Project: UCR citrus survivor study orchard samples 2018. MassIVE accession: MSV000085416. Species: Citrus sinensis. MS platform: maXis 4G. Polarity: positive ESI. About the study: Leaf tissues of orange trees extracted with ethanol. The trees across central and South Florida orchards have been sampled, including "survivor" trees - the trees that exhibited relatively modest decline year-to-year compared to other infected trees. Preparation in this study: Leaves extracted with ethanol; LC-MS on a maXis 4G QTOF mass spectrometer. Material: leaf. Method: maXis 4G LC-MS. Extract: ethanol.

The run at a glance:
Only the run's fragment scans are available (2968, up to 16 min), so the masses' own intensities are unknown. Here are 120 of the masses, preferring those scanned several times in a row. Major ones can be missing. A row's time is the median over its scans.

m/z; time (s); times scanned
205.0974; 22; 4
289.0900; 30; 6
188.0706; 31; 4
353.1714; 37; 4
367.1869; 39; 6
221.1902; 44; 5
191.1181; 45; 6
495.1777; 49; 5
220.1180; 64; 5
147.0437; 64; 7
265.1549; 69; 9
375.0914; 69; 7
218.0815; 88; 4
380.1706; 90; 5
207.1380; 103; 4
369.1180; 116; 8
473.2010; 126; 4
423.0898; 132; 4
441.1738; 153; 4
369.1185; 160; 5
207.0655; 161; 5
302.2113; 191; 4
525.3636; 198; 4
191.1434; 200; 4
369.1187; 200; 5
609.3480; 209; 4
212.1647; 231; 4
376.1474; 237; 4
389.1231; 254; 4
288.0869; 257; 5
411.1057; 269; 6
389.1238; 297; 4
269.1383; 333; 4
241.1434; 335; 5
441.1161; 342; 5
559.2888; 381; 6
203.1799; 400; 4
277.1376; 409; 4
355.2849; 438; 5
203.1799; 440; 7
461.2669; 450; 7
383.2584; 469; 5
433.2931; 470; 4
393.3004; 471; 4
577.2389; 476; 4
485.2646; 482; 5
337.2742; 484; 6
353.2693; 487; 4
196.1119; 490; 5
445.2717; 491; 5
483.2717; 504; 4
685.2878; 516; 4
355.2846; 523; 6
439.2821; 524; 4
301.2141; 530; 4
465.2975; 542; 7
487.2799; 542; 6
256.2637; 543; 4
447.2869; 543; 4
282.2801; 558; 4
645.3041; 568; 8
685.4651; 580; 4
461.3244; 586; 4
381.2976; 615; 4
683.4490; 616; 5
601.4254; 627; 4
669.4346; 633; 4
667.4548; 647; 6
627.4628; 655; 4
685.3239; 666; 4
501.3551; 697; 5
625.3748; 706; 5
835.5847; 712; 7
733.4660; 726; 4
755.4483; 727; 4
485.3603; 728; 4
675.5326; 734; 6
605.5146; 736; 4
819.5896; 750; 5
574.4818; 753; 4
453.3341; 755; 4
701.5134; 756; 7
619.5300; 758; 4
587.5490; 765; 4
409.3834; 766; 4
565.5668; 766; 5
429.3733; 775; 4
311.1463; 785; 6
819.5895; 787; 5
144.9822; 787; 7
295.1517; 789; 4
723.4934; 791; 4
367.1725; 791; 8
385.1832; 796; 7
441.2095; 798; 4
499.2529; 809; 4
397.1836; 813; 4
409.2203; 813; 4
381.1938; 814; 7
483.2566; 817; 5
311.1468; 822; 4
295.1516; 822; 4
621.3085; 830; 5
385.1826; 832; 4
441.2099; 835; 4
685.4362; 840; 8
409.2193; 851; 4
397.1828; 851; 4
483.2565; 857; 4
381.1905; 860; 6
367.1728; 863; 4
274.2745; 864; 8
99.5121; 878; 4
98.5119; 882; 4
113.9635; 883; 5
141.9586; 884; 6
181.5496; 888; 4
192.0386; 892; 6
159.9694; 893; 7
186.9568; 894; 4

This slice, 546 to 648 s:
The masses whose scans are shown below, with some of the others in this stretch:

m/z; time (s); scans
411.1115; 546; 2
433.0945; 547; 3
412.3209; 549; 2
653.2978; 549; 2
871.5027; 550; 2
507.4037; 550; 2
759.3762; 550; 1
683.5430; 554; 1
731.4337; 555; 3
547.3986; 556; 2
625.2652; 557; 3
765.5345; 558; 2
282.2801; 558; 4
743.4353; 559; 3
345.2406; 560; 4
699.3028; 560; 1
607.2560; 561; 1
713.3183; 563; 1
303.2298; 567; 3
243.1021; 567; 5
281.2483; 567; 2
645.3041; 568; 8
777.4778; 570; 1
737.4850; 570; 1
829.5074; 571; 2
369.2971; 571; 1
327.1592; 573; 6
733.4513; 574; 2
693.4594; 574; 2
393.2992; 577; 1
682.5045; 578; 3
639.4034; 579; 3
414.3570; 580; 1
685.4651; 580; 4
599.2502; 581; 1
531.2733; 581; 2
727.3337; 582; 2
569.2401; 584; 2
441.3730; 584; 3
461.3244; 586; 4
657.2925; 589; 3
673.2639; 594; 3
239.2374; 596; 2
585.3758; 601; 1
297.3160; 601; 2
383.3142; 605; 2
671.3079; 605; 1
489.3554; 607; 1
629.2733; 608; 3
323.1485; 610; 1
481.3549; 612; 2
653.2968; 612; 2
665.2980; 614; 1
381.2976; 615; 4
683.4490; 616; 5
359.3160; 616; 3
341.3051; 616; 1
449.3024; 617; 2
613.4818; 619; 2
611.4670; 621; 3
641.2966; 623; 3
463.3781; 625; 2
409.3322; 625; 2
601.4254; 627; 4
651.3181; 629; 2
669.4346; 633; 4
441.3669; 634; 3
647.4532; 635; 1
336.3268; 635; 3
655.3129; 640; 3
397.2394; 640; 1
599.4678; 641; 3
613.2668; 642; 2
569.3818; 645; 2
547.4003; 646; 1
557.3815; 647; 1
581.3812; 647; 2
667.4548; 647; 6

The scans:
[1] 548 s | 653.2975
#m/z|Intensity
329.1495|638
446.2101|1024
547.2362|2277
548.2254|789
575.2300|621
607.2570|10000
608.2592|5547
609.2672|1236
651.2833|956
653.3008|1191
Ion C37H41N4O7+, likely [M+H]+ of C37H40N4O7; structure open. Confidence 0.92.
Annotated peaks:
  653.3008 C37H41N4O7+ precursor
  607.2570 C35H35N4O6+ (C2H6O lost)
  575.2300 C34H31N4O5+
  547.2362 C33H31N4O4+
  329.1495 C18H21N2O4+

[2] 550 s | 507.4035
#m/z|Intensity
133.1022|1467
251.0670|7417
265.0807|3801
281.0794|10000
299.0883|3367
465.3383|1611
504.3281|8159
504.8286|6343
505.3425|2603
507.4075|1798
Low-mass fragments fit 133.1022 C10H13+.

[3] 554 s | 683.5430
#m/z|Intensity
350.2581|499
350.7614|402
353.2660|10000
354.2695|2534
Ion formula C38H76NaO8+; adduct and structure open. Confidence 0.99.
Annotated peaks:
  353.2660 C19H38NaO4+

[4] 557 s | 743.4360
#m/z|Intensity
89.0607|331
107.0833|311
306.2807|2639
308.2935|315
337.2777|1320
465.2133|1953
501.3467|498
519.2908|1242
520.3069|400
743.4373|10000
Low-mass fragments fit 89.0607 C4H9O2+.

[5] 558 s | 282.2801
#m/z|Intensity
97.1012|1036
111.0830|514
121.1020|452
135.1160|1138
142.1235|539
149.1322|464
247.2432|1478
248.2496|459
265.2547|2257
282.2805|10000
Ion formula C18H36NO+; adduct and structure open. Confidence 1.00.
Annotated peaks:
  282.2805 C18H36NO+ precursor
  247.2432 C18H31+ (H2O + NH3 lost)
  149.1322 C11H17+
  142.1235 C8H16NO+
  135.1160 C10H15+
  121.1020 C9H13+
  97.1012 C7H13+

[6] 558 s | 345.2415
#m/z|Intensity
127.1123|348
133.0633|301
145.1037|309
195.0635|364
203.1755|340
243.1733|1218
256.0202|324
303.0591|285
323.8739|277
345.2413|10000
Tentative composition C20H34NaO3+. A better scan would help confirm this.

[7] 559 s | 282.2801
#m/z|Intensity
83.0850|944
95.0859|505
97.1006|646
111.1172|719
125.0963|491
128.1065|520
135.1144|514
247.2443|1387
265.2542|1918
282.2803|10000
Ion C18H36NO+, likely [M+H]+ of C18H35NO; structure open. Confidence 0.79.
Annotated peaks:
  282.2803 C18H36NO+ precursor
  265.2542 C18H33O+ (NH3 lost)
  128.1065 C7H14NO+
  125.0963 C8H13O+
  111.1172 C8H15+
  97.1006 C7H13+
  95.0859 C7H11+
  83.0850 C6H11+

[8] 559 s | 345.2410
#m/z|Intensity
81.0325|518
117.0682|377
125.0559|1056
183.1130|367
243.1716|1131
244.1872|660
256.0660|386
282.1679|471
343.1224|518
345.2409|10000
Tentative composition C20H34NaO3+. A better scan would help confirm this.

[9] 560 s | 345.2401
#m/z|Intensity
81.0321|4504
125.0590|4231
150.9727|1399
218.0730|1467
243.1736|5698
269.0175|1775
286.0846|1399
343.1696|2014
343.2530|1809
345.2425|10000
Tentative composition C20H34NaO3+.

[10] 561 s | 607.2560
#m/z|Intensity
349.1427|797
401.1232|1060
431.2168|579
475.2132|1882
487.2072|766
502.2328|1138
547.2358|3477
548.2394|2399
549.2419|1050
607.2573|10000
Tentative composition C35H35N4O6+. Confidence 0.57.
Structure candidates for C35H34N4O6 [M+H]+, most likely first:
  C=Cc1c(C)c2cc3nc(cc4[nH]c(cc5nc(cc1[nH]2)C(C)=C5CCC(=O)O)c(C)c4C=CC(=O)O)C(CCC(=O)O)=C3C (20%)
  C=CC1=C(C)c2cc3[nH]c(cc4nc(cc5[nH]c(cc1n2)c(C)c5CCC(=O)O)C(C)=C4C=CC(=O)O)c(CCC(=O)O)c3C (11%)
  other (69%)
Annotated peaks:
  607.2573 C35H35N4O6+ precursor
  548.2394 C33H32N4O4+•
  547.2358 C33H31N4O4+ (C2H4O2 lost)
  502.2328 C29H32N3O5+
  475.2132 C30H27N4O2+
  401.1232 C22H17N4O4+
  349.1427 C22H21O4+

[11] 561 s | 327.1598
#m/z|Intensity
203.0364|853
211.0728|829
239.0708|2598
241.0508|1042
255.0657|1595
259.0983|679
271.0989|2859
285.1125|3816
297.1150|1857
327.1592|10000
Ion formula C20H23O4+; adduct and structure open. A better scan would help confirm this.

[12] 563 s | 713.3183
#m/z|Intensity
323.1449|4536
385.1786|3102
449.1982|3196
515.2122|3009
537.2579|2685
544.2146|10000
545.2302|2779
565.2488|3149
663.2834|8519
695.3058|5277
Losses from the precursor: H2O to 695.3058. Tentative formulas, best first: C39H48ClF2N2O6+, score 0.78; C39H45N4O9+, score 0.14. If right, neutral C39H47ClF2N2O6, [M+H]+. If C39H48ClF2N2O6+: fragment formulas: 695.3058 C39H46ClF2N2O5+, 663.2834 C38H42ClF2N2O4+.

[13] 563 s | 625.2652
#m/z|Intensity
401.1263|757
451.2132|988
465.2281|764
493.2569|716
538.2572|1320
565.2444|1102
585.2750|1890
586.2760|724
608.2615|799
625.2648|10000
Tentative composition C35H37N4O7+. A better scan would help confirm this. Confidence 0.78.
Annotated peaks:
  608.2615 C35H36N4O6+•
  565.2444 C33H33N4O5+ (C2H4O2 lost)

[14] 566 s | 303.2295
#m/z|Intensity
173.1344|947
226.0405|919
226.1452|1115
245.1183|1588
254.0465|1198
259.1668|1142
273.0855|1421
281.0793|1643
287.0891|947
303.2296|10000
Ion formula C18H32NaO2+; adduct and structure open. This ion alone may not settle the call.

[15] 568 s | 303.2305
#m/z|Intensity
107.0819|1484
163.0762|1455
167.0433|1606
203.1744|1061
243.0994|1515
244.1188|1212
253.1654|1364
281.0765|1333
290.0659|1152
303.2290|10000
Ion formula C18H32NaO2+; adduct and structure open. This ion alone may not settle the call.

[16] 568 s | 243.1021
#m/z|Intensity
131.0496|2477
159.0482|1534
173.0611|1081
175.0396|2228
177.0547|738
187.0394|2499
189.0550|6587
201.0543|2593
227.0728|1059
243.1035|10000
Losses from the precursor: C3H6 to 201.0543, C4H8 to 187.0394, C5H8 to 175.0396. Tentative formulas, best first: C15H15O3+, score 0.83. If C15H15O3+: fragments: 201.0543 C12H9O3+, 189.0550 C11H9O3+, 187.0394 C11H7O3+, 177.0547 C10H9O3+, 175.0396 C10H7O3+, 131.0496 C9H7O+.

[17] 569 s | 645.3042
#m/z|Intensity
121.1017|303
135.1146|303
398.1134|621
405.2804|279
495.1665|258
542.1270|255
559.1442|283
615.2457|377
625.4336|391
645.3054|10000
Low-mass fragments fit 121.1017 C9H13+.

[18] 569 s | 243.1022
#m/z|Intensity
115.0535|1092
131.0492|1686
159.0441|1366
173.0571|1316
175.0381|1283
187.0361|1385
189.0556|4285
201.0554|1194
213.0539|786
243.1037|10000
Losses from the precursor: C3H6 to 201.0554. Low-mass fragments fit 115.0535 C9H7+.

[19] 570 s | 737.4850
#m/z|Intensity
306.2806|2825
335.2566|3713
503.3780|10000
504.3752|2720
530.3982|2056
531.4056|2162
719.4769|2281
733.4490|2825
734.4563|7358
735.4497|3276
Losses from the precursor: H2O to 719.4769.

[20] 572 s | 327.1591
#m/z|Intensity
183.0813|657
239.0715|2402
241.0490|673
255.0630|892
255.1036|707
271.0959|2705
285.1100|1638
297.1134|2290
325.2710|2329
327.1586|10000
Ion C20H23O4+, likely [M+H]+ of C20H22O4; structure open. A better scan would help confirm this. Confidence 0.84.
Structure candidates for C20H22O4 [M+H]+, most likely first:
  Dentatin, C=CC(C)(C)c1c2c(c(OC)c3ccc(=O)oc13)C=CC(C)(C)O2 (30%)
  Dehydrodieugenol, C=CCc1cc(OC)c(O)c(-c2cc(CC=C)cc(OC)c2O)c1 (12%)
  C=CCc1cc(O)c(-c2cc(OC)c(CC=C)cc2O)cc1OC (6%)
  C=CCc1cc(OC)c(O)c(-c2cc(CC=C)c(O)c(OC)c2)c1 (4%)
  C=CCc1cc(O)c(O)c(-c2cc(CC=C)cc(OC)c2OC)c1 (4%)
  other (44%)
Annotated peaks:
  327.1586 C20H23O4+ precursor
  297.1134 C18H17O4+ (C2H6 lost)
  271.0959 C16H15O4+ (C4H8 lost)
  241.0490 C14H9O4+ (C6H14 lost)
  239.0715 C15H11O3+ (C5H12O lost)
  183.0813 C13H11O+

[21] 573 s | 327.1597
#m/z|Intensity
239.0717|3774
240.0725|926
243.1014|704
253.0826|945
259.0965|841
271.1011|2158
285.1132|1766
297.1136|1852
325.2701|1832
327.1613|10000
Ion C20H23O4+, likely [M+H]+ of C20H22O4; structure open. A better scan would help confirm this. Confidence 0.84.
Structure candidates for C20H22O4 [M+H]+, most likely first:
  Dentatin, C=CC(C)(C)c1c2c(c(OC)c3ccc(=O)oc13)C=CC(C)(C)O2 (30%)
  Dehydrodieugenol, C=CCc1cc(OC)c(O)c(-c2cc(CC=C)cc(OC)c2O)c1 (12%)
  C=CCc1cc(O)c(-c2cc(OC)c(CC=C)cc2O)cc1OC (6%)
  C=CCc1cc(OC)c(O)c(-c2cc(CC=C)c(O)c(OC)c2)c1 (4%)
  C=CCc1cc(O)c(O)c(-c2cc(CC=C)cc(OC)c2OC)c1 (4%)
  other (44%)
Annotated peaks:
  327.1613 C20H23O4+ precursor
  297.1136 C18H17O4+ (C2H6 lost)
  285.1132 C17H17O4+ (C3H6 lost)
  259.0965 C15H15O4+ (C5H8 lost)
  243.1014 C15H15O3+ (C5H8O lost)
  239.0717 C15H11O3+ (C5H12O lost)

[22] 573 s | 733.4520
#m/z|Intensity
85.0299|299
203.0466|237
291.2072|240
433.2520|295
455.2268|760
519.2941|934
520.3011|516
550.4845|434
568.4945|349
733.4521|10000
No confident match or formula.

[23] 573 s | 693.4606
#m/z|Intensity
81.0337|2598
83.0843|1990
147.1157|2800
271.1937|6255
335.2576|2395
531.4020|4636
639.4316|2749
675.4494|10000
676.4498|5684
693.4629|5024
Losses from the precursor: H2O to 675.4494, 3 H2O to 639.4316. Low-mass fragments fit 81.0337 C5H5O+.

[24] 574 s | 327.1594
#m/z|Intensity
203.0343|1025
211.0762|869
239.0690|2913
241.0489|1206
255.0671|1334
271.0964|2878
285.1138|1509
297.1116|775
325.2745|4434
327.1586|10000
Ion C20H23O4+, likely [M+H]+ of C20H22O4; structure open. Confidence 0.96.
Structure candidates for C20H22O4 [M+H]+, most likely first:
  Dentatin, C=CC(C)(C)c1c2c(c(OC)c3ccc(=O)oc13)C=CC(C)(C)O2 (37%)
  C=CC(C)(C)c1c(OC)c2c(c3ccc(=O)oc13)OC(C)(C)C=C2 (25%)
  other (38%)
Annotated peaks:
  327.1586 C20H23O4+ precursor
  297.1116 C18H17O4+ (C2H6 lost)
  285.1138 C17H17O4+ (C3H6 lost)
  271.0964 C16H15O4+ (C4H8 lost)
  241.0489 C14H9O4+ (C6H14 lost)
  239.0690 C15H11O3+ (C5H12O lost)
  211.0762 C14H11O2+
  203.0343 C11H7O4+

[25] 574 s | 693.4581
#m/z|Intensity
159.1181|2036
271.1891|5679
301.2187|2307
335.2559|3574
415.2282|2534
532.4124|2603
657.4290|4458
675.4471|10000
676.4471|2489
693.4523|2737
Losses from the precursor: H2O to 675.4471.

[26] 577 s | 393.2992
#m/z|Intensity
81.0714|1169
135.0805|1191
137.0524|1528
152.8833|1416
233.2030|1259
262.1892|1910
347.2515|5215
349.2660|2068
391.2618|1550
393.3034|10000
Unknown.

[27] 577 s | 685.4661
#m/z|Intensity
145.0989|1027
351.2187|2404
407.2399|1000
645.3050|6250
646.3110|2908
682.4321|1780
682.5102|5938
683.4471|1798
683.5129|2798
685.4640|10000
Unassigned.

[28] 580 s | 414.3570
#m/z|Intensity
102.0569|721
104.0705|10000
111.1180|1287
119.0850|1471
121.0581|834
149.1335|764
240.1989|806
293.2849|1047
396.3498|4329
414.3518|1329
Ion formula C24H48NO4+; adduct and structure open. Confidence 0.99.
Annotated peaks:
  293.2849 C20H37O+
  149.1335 C11H17+
  119.0850 C9H11+
  104.0705 C4H10NO2+

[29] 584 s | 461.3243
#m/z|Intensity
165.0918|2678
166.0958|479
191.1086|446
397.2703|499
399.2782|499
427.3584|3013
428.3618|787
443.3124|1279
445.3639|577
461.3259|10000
Losses from the precursor: H2O to 443.3124. Low-mass fragments fit 165.0918 C10H13O2+.

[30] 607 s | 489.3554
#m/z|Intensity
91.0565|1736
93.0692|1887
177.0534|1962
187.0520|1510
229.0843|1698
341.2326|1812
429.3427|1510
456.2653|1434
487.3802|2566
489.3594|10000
Tentative composition C30H49O5+. A better scan would help confirm this. Some main peaks are unassigned, so the spectrum may be mixed.

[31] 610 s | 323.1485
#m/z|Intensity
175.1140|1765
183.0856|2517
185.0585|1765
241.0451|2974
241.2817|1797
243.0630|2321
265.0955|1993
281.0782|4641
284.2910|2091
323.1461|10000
Unknown.

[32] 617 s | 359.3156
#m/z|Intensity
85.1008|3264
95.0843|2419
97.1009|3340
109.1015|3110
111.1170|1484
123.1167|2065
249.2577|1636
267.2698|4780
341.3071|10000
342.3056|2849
C21H42O4, [M+H]+: MG 18:0 or an isomer (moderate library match). Branching and the place of the chain on the backbone are not determined. (monoacylglycerol).
Annotated peaks:
  341.3071 C21H41O3+ (H2O lost)
  267.2698 C18H35O+ (C3H8O3 lost)
  249.2577 C18H33+
  123.1167 C9H15+
  111.1170 C8H15+
  109.1015 C8H13+
  97.1009 C7H13+
  85.1008 C6H13+

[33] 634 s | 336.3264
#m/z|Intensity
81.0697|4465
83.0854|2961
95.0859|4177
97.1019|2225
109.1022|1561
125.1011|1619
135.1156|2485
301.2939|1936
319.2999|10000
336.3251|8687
Ion formula C22H42NO+; adduct and structure open. Confidence 0.99.
Annotated peaks:
  336.3251 C22H42NO+ precursor
  319.2999 C22H39O+ (NH3 lost)
  109.1022 C8H13+
  97.1019 C7H13+
  95.0859 C7H11+
  83.0854 C6H11+
  81.0697 C6H9+

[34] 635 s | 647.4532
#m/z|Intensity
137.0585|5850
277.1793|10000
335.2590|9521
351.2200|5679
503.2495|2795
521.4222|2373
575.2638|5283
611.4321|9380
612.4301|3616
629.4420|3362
Tentative composition C38H63O8+.

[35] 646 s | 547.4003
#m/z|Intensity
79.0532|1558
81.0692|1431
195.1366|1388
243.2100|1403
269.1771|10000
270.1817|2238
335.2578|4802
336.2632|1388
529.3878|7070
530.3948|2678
Tentative composition C33H55O6+. Confidence 0.65.
Annotated peaks:
  530.3948 C33H54O5+•
  529.3878 C33H53O5+ (H2O lost)
  335.2578 C21H35O3+
  243.2100 C18H27+
  81.0692 C6H9+

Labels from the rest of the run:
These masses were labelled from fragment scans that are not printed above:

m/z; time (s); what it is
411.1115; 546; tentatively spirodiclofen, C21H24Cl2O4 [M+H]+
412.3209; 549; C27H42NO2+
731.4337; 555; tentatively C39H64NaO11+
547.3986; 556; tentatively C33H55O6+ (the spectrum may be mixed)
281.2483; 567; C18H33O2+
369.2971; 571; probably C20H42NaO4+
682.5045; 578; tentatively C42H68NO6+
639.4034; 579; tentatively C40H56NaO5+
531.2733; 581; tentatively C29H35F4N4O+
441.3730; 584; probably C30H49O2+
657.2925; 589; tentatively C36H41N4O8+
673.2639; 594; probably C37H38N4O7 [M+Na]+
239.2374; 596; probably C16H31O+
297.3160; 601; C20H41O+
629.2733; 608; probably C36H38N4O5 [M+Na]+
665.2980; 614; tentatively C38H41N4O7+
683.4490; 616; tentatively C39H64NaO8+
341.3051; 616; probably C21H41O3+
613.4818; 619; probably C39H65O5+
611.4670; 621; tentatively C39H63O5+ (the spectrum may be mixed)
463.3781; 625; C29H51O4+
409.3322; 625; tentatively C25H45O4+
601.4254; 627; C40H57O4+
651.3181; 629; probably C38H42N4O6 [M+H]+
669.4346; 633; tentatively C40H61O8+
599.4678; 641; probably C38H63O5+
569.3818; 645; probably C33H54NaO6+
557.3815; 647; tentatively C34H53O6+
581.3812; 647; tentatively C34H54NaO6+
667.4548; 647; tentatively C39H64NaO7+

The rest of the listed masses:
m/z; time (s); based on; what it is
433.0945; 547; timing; probably [M+Na]+ of the molecule that gives 411.1115 (tentatively spirodiclofen)
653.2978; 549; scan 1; probably C37H40N4O7 [M+H]+
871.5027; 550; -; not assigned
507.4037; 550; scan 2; not assigned
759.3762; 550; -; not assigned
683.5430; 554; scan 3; C38H76NaO8+
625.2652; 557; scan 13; tentatively C35H37N4O7+
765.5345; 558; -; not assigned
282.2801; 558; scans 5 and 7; probably C18H35NO [M+H]+
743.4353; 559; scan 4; not assigned
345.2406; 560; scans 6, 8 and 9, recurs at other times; tentatively C20H34NaO3+ (perhaps background, or a peak's tail)
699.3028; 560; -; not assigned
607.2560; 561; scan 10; tentatively C35H35N4O6+
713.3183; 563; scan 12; not assigned
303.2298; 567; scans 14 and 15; probably C18H32NaO2+
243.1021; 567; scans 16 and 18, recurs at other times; not assigned (perhaps background, or a peak's tail)
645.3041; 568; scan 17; not assigned
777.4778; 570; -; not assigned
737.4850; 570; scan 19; not assigned
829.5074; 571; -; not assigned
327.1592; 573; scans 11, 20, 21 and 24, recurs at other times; probably C20H22O4 [M+H]+ (perhaps background, or a peak's tail)
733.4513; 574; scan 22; not assigned
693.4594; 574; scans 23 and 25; not assigned
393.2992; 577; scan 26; not assigned
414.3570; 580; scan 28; C24H48NO4+
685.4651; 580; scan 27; not assigned
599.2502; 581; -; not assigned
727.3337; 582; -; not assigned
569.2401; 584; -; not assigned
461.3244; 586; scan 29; not assigned
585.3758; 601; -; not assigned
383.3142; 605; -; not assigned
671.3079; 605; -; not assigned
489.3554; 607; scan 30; tentatively C30H49O5+ (the spectrum may be mixed)
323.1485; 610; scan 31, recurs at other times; not assigned (perhaps background, or a peak's tail)
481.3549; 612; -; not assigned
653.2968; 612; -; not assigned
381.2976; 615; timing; probably [M+Na]+ of the molecule that gives 359.3160 (tentatively MG 18:0 or an isomer)
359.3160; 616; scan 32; tentatively MG 18:0 or an isomer, C21H42O4 [M+H]+
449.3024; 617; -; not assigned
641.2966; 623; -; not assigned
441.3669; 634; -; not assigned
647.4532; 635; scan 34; tentatively C38H63O8+
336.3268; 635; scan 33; C22H42NO+
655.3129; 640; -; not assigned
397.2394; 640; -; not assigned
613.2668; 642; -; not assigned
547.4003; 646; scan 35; tentatively C33H55O6+

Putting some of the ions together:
- At 546 s, 2 masses probably come from one molecule, tentatively spirodiclofen (C21H24Cl2O4): 411.1115 [M+H]+ and 433.0945 [M+Na]+.
- At 616 s, 2 masses probably come from one molecule, tentatively MG 18:0 or an isomer (C21H42O4): 359.3160 [M+H]+ and 381.2976 [M+Na]+.